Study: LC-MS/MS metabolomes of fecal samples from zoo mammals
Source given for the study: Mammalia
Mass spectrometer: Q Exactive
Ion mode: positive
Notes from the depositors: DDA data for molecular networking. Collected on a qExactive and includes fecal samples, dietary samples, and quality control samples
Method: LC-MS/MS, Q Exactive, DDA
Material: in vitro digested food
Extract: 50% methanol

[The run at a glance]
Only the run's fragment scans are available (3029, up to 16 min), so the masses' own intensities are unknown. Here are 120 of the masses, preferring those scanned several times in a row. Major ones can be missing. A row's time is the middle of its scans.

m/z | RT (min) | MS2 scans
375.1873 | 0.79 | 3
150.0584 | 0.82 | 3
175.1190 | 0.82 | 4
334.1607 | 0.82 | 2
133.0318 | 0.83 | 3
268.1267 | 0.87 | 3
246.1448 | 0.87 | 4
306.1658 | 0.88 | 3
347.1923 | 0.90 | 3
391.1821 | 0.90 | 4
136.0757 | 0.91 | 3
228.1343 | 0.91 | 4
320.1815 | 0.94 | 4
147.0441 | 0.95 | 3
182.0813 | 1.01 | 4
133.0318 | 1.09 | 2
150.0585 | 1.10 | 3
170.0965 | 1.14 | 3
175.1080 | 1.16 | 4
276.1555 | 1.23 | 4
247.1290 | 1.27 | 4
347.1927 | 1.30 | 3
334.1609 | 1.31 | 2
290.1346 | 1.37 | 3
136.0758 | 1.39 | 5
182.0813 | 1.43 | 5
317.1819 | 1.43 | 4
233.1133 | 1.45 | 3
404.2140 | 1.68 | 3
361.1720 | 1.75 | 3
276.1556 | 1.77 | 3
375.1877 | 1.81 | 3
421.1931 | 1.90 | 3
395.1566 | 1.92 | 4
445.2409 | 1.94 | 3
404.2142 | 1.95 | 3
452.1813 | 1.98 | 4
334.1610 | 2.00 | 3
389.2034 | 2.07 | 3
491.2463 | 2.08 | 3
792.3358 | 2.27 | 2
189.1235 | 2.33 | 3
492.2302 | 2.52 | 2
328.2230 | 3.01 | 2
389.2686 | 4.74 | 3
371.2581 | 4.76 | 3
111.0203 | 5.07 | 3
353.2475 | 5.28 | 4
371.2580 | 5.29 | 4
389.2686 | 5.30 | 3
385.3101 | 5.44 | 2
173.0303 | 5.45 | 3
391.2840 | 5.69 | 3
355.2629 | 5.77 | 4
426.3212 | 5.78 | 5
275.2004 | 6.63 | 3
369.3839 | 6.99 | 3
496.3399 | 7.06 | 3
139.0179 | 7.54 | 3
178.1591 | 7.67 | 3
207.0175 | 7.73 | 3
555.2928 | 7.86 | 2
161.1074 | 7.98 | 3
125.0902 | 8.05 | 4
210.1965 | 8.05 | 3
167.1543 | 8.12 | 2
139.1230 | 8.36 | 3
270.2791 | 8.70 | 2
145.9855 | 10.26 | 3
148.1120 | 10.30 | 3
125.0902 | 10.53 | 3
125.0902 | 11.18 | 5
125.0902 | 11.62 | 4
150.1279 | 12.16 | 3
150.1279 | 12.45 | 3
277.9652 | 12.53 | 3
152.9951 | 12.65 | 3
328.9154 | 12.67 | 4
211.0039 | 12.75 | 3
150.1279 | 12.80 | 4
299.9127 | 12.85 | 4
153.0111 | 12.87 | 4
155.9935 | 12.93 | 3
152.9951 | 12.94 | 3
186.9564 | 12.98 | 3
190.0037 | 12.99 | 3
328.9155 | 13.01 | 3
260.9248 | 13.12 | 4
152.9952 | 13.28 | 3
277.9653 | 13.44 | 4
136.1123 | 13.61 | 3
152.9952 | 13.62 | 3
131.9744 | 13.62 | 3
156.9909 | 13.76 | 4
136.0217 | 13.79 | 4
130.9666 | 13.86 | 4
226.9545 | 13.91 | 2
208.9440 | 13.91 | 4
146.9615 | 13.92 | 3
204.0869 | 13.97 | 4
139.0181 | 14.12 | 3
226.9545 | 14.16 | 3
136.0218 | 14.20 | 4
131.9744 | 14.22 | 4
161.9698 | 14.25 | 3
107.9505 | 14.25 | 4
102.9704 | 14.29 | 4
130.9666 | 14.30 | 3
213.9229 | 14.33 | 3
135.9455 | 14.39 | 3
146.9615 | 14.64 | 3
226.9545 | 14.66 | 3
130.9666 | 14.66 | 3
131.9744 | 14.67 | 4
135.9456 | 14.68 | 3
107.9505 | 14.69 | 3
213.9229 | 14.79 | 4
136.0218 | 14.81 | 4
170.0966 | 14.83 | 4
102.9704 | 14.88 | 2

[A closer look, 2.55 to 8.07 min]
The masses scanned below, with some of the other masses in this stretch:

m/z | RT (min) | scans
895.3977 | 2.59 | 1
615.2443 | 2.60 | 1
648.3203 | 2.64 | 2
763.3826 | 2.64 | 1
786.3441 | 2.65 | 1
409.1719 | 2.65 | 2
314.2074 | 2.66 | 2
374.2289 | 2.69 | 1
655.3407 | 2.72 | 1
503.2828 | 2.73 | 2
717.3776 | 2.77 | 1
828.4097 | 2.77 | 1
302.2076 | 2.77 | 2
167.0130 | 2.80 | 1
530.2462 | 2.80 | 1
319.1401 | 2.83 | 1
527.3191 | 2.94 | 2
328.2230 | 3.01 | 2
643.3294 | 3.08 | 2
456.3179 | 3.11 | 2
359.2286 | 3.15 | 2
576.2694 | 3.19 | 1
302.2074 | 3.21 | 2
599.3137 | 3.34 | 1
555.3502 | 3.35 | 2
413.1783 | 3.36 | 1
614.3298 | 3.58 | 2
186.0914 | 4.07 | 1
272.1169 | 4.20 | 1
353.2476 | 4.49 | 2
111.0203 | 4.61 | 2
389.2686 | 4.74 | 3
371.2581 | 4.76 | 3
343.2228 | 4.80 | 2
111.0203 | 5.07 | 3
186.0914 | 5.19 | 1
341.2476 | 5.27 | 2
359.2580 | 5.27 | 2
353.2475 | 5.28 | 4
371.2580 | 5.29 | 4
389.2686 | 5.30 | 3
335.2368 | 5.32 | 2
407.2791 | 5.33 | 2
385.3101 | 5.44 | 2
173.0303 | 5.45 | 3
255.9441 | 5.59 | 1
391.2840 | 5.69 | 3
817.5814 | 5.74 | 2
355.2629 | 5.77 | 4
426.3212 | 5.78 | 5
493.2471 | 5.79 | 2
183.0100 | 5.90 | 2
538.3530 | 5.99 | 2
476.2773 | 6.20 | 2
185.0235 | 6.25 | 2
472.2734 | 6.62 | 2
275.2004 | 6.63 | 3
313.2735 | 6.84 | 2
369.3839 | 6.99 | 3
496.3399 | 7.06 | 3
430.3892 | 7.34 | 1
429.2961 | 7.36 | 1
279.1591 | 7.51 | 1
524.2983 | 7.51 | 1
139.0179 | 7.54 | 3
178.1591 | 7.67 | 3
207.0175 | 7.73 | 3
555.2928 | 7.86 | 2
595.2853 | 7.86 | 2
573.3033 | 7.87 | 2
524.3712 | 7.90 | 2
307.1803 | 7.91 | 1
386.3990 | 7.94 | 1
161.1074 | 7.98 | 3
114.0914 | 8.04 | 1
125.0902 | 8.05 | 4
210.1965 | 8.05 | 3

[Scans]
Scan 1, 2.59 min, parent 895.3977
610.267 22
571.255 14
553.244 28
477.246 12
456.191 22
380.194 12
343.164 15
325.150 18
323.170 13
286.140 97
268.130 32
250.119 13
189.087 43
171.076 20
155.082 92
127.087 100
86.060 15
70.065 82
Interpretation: [M+H]+ of C38H58N10O13S; a weak lead is CSCCC(NC(=O)C1CCCN1C(=O)CNC(=O)C1CC(O)CN1C(=O)C1CCCN1C(=O)CN)C(=O)NCC(=O)N1CCCC1C(=O)N1CC(O)CC1C(=O)NCC(=O)O or something close to it.

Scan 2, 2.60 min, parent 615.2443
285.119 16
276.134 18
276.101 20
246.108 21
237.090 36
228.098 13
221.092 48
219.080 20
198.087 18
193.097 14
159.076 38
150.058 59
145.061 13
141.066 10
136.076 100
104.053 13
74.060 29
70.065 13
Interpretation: Fragments: 221.092 C11H13N2O3+, 150.058 C5H12NO2S+, 136.076 C8H10NO+. C25H39N6O10S+; most likely C25H38N6O10S as [M+H]+. No structure assigned.

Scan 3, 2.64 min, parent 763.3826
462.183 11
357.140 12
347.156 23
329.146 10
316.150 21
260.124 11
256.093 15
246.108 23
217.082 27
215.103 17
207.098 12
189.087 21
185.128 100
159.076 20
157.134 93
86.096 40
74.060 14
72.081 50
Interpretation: C31H55N8O14+; most likely C31H54N8O14 as [M+H]+. No structure assigned. Likely class: Polypeptides.

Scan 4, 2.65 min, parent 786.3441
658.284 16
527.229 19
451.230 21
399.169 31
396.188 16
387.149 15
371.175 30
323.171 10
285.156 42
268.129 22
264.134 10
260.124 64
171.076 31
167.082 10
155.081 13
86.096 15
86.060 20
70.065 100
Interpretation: By mass alone: 171.076 C7H11N2O3+, 155.081 C7H11N2O2+, 86.096 C5H12N+, 86.060 C4H8NO+, 70.065 C4H8N+. Commonly read as 86.096 (leucine or isoleucine immonium), 70.065 (proline immonium), though other structures fit.

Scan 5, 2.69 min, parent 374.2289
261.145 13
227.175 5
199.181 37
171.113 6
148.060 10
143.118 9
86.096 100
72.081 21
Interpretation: [M+H]+ of C17H31N3O6; a weak lead is Ile-Ile-Glu, CCC(C)C(N)C(=O)NC(C(=O)NC(CCC(=O)O)C(=O)O)C(C)CC or something close to it.
Chance of each structure for C17H31N3O6 [M+H]+:
  Ile-Ile-Glu, CCC(C)C(N)C(=O)NC(C(=O)NC(CCC(=O)O)C(=O)O)C(C)CC, p=16%
  Leu-Leu-Glu, CC(C)CC(N)C(=O)NC(CC(C)C)C(=O)NC(CCC(=O)O)C(=O)O, p=10%
  Ile-Leu-Glu, CCC(C)C(N)C(=O)NC(CC(C)C)C(=O)NC(CCC(=O)O)C(=O)O, p=7%
  Leu-Ile-Glu, CCC(C)C(NC(=O)C(N)CC(C)C)C(=O)NC(CCC(=O)O)C(=O)O, p=5%
  not listed, p=62%

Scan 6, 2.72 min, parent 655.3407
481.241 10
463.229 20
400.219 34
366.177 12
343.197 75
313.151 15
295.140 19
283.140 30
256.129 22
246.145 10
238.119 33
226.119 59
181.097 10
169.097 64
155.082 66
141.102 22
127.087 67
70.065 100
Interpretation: C28H47N8O10+; most likely C28H46N8O10 as [M+H]+. No structure assigned. Likely class: Polypeptides.
Chance of each structure for C28H46N8O10 [M+H]+:
  CC(NC(=O)C1CCCN1C(=O)CNC(=O)C(NC(=O)C1CCCN1C(=O)CN)C(C)O)C(=O)NCC(=O)NC(C(=O)O)C(C)C (in silico), p=15%
  not listed, p=85%

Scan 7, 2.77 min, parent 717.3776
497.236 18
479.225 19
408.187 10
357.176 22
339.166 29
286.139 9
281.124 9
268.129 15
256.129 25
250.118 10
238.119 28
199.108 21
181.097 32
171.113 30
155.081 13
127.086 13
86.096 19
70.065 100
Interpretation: Best ion formula, uncertain: C30H53N8O12+.

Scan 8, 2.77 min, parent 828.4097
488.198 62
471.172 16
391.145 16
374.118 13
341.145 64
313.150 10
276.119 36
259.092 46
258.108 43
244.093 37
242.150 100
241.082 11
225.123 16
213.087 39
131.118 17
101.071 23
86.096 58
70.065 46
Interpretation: By mass alone: 131.118 C6H15N2O+, 101.071 C4H9N2O+, 86.096 C5H12N+, 70.065 C4H8N+. Commonly read as 86.096 (leucine or isoleucine immonium), 70.065 (proline immonium), though other structures fit.

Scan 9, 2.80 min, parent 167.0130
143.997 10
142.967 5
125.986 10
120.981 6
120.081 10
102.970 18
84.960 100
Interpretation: Likely calcium adduct ion: CaC5H7N2O2+.

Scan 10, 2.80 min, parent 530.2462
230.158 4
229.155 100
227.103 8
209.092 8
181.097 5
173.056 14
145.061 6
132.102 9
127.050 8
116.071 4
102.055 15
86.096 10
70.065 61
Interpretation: [M+H]+ of C22H35N5O10; a weak lead is CCC(C)C(NC(=O)C1CCCN1C(=O)C(CC(=O)O)NC(=O)C(CCC(=O)O)NC(=O)CN)C(=O)O or something close to it.

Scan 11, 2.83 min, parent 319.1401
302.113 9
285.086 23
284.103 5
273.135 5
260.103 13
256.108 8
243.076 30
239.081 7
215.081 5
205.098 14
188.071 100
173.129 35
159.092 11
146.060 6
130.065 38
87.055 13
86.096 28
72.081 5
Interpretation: Assigned ions: 243.076 C13H11N2O3+, 188.071 C11H10NO2+, 130.065 C9H8N+. [M+H]+ of C15H18N4O4; probably Asn-Trp, NC(=O)CC(N)C(=O)NC(Cc1c[nH]c2ccccc12)C(=O)O or a near isomer. Likely class: Carboxylic acids and derivatives.

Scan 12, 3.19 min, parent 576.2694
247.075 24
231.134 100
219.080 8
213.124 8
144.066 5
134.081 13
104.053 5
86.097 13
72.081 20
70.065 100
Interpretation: Best ion formula, uncertain: C24H42N5O9S+.

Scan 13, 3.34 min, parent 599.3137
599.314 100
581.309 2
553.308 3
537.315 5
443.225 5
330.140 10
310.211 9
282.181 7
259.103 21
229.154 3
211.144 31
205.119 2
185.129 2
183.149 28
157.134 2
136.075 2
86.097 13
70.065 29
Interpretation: By mass alone: 157.134 C8H17N2O+, 136.075 C8H10NO+, 86.097 C5H12N+, 70.065 C4H8N+. Commonly read as 86.097 (leucine or isoleucine immonium), 70.065 (proline immonium), though other structures fit.

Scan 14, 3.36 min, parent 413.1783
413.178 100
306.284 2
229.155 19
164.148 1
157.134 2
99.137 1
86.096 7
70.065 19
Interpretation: By mass alone: 157.134 C8H17N2O+, 86.096 C5H12N+, 70.065 C4H8N+. Commonly read as 86.096 (leucine or isoleucine immonium), 70.065 (proline immonium), though other structures fit. Tentative formulas, best first: C16H25N6O7+, score 0.28.

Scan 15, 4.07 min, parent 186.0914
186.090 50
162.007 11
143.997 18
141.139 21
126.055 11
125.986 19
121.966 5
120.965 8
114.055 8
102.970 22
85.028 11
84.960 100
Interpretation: Best ion formula, uncertain: C12H12NO+. Much of the strong signal is not assigned to this ion.

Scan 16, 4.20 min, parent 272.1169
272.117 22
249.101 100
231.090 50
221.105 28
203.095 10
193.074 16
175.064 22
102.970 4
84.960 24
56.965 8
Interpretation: Likely calcium adduct ion: CaC11H22NO4+.

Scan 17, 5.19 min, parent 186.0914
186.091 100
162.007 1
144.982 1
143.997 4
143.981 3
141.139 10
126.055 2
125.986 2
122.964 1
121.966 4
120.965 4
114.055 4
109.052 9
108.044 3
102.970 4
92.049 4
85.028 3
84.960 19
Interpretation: Losses from the precursor: C6H6 to 108.044. Assigned product ions: 108.044 C6H6NO+, 92.049 C6H6N+. Best ion formula, uncertain: C12H12NO+.

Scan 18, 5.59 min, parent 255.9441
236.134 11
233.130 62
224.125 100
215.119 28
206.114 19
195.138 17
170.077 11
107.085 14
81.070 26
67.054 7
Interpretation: Unassigned.

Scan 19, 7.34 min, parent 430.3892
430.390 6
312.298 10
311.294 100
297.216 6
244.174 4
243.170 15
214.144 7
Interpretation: Composition C25H52NO4+; not identified further. Likely class: Fatty Acyls.
Chance of each structure:
  2-(2-prop-2-enoxyethoxy)ethyl octadecanoate, C=CCOCCOCCOC(=O)CCCCCCCCCCCCCCCCC as [M+NH4]+, p=38%
  bis(2-hydroxyethyl)-methyl-(2-octadecanoyloxyethyl)azanium, CCCCCCCCCCCCCCCCCC(=O)OCC[N+](C)(CCO)CCO as [M]+, p=9%
  not listed, p=53%

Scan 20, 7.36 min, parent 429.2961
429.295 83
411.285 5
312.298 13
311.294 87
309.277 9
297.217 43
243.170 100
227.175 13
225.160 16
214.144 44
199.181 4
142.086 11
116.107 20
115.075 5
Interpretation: C22H41N2O6+; most likely C22H40N2O6 as [M+H]+. No structure assigned.

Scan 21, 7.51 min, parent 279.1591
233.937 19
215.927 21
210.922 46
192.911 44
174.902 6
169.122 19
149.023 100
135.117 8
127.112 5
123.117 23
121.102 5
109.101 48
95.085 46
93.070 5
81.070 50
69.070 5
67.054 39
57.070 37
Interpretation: C16H23O4+; most likely C16H22O4 as [M+H]+. No structure assigned. Likely class: Benzene and substituted derivatives.
Chance of each structure for C16H22O4 [M+H]+:
  Dibutyl phthalate, CCCCOC(=O)c1ccccc1C(=O)OCCCC, p=26%
  Diisobutyl phthalate, CC(C)COC(=O)c1ccccc1C(=O)OCC(C)C, p=6%
  Di-tert-butyl phthalate, CC(C)(C)OC(=O)c1ccccc1C(=O)OC(C)(C)C, p=5%
  not listed, p=63%

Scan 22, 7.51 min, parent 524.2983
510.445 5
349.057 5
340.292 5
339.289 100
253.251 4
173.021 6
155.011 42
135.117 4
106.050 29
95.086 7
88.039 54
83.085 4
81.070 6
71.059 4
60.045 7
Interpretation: Tentative: LPS 18:1 (C24H46NO9P, [M+H]+). Class: lysophosphatidylserine.

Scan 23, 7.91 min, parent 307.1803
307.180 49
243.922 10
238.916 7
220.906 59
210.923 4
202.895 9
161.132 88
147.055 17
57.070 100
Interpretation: Composition C20H23N2O+; not identified further. Likely class: Diazanaphthalenes.

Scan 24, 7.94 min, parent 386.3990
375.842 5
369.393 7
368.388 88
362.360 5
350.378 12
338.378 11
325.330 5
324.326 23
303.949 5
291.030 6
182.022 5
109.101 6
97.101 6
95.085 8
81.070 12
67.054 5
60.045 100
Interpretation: C24H52NO2+; most likely C24H51NO2 as [M+H]+. No structure assigned.

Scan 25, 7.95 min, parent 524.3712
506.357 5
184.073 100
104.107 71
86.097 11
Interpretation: Assigned ions: 184.073 C5H15NO4P+, 104.107 C5H14NO+. Level 3: LPC 18:0 | C26H54NO7P | [M+H]+.

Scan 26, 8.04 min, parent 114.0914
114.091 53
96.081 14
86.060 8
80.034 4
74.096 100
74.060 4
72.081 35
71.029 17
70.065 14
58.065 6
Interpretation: Composition C6H12NO+; not identified further.

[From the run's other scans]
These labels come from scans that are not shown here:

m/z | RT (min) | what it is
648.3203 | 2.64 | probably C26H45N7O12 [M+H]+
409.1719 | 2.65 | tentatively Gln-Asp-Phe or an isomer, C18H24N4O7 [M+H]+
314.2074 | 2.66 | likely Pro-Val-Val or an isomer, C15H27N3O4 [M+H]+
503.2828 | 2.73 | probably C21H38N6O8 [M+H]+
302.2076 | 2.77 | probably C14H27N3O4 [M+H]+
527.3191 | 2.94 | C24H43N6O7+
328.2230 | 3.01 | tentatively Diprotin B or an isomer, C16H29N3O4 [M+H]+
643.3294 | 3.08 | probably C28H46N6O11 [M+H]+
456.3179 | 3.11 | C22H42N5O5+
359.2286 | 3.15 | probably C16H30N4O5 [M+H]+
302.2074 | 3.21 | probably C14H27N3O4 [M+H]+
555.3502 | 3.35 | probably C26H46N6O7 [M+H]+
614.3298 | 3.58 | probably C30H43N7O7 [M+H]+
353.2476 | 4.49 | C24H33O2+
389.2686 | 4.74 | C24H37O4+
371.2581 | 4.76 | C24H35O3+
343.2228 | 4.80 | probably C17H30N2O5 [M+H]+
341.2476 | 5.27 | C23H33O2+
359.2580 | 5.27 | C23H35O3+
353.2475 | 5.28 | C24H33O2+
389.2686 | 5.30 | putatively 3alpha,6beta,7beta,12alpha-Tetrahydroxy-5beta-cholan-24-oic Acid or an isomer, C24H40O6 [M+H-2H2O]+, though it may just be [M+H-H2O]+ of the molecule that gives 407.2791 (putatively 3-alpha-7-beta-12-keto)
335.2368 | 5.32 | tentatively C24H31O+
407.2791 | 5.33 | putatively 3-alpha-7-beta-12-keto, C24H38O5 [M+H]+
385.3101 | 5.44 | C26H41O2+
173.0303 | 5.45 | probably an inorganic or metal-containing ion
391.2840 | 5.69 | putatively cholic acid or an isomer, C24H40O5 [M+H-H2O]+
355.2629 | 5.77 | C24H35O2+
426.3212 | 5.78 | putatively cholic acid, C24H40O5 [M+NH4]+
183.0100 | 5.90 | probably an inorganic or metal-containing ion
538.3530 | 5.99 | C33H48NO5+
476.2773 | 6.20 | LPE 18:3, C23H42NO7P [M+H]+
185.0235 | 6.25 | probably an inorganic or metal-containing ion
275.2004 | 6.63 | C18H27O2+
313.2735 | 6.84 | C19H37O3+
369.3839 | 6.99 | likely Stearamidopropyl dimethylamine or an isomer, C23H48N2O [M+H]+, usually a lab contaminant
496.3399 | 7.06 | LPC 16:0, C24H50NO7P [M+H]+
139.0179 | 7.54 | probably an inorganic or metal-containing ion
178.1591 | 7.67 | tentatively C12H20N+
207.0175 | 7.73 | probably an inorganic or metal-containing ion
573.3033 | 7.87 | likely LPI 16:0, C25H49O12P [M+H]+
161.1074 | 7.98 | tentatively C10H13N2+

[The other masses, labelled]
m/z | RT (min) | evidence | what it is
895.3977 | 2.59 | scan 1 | tentatively CSCCC(NC(=O)C1CCCN1C(=O)CNC(=O)C1CC(O)CN1C(=O)C1CCCN1C(=O)CN)C(=O)NCC(=O)N1CCCC1C(=O)N1CC(O)CC1C(=O)NCC(=O)O or an isomer, C38H58N10O13S [M+H]+
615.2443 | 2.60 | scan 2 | probably C25H38N6O10S [M+H]+
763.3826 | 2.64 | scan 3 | probably C31H54N8O14 [M+H]+
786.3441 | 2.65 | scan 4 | unlabelled
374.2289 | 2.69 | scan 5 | tentatively Ile-Ile-Glu or an isomer, C17H31N3O6 [M+H]+
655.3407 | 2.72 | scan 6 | probably C28H46N8O10 [M+H]+
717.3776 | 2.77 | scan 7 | tentatively C30H53N8O12+
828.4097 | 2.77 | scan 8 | unlabelled
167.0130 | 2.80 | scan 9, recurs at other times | probably a calcium adduct ion (perhaps background, or a peak's tail)
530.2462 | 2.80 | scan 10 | tentatively CCC(C)C(NC(=O)C1CCCN1C(=O)C(CC(=O)O)NC(=O)C(CCC(=O)O)NC(=O)CN)C(=O)O or an isomer, C22H35N5O10 [M+H]+
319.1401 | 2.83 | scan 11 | likely Asn-Trp or an isomer, C15H18N4O4 [M+H]+
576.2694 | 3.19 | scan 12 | tentatively C24H42N5O9S+
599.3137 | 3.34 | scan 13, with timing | probably [M+2Na-H]+ of the molecule that gives 555.3502 (C26H46N6O7)
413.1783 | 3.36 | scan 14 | unlabelled
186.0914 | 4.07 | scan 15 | tentatively C12H12NO+ (the spectrum may be mixed)
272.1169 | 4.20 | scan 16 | probably a calcium adduct ion
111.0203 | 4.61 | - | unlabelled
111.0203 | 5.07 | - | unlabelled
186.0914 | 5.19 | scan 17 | tentatively C12H12NO+
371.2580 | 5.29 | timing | probably [M+H-2H2O]+ of the molecule that gives 407.2791 (putatively 3-alpha-7-beta-12-keto)
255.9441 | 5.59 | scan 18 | unlabelled
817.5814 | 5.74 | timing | probably [2M+H]+ of the molecule that gives 426.3212 (putatively cholic acid)
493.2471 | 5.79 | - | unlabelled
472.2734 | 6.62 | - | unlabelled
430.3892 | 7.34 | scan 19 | C25H52NO4+
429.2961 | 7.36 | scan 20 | probably C22H40N2O6 [M+H]+
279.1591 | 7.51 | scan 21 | probably C16H22O4 [M+H]+
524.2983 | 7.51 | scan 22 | tentatively LPS 18:1 or an isomer, C24H46NO9P [M+H]+
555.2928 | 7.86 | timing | probably [M+H-H2O]+ of the molecule that gives 573.3033 (likely LPI 16:0)
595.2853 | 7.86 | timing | probably [M+Na]+ of the molecule that gives 573.3033 (likely LPI 16:0)
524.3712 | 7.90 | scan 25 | LPC 18:0, C26H54NO7P [M+H]+
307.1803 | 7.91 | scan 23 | C20H23N2O+
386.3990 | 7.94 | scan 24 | probably C24H51NO2 [M+H]+
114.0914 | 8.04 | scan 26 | C6H12NO+
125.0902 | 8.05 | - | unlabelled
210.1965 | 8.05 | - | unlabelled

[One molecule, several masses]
- At 3.35 min, 2 masses probably come from one molecule, C26H46N6O7: 555.3502 [M+H]+ and 599.3137 [M+2Na-H]+.
- At 5.33 min, 2 masses probably come from one molecule, putatively 3-alpha-7-beta-12-keto (C24H38O5): 407.2791 [M+H]+ and 371.2580 [M+H-2H2O]+.
- At 5.78 min, 2 masses probably come from one molecule, putatively cholic acid (C24H40O5): 426.3212 [M+NH4]+ and 817.5814 [2M+H]+.
- At 7.87 min, 3 masses probably come from one molecule, likely LPI 16:0 (C25H49O12P): 573.3033 [M+H]+, 595.2853 [M+Na]+ and 555.2928 [M+H-H2O]+.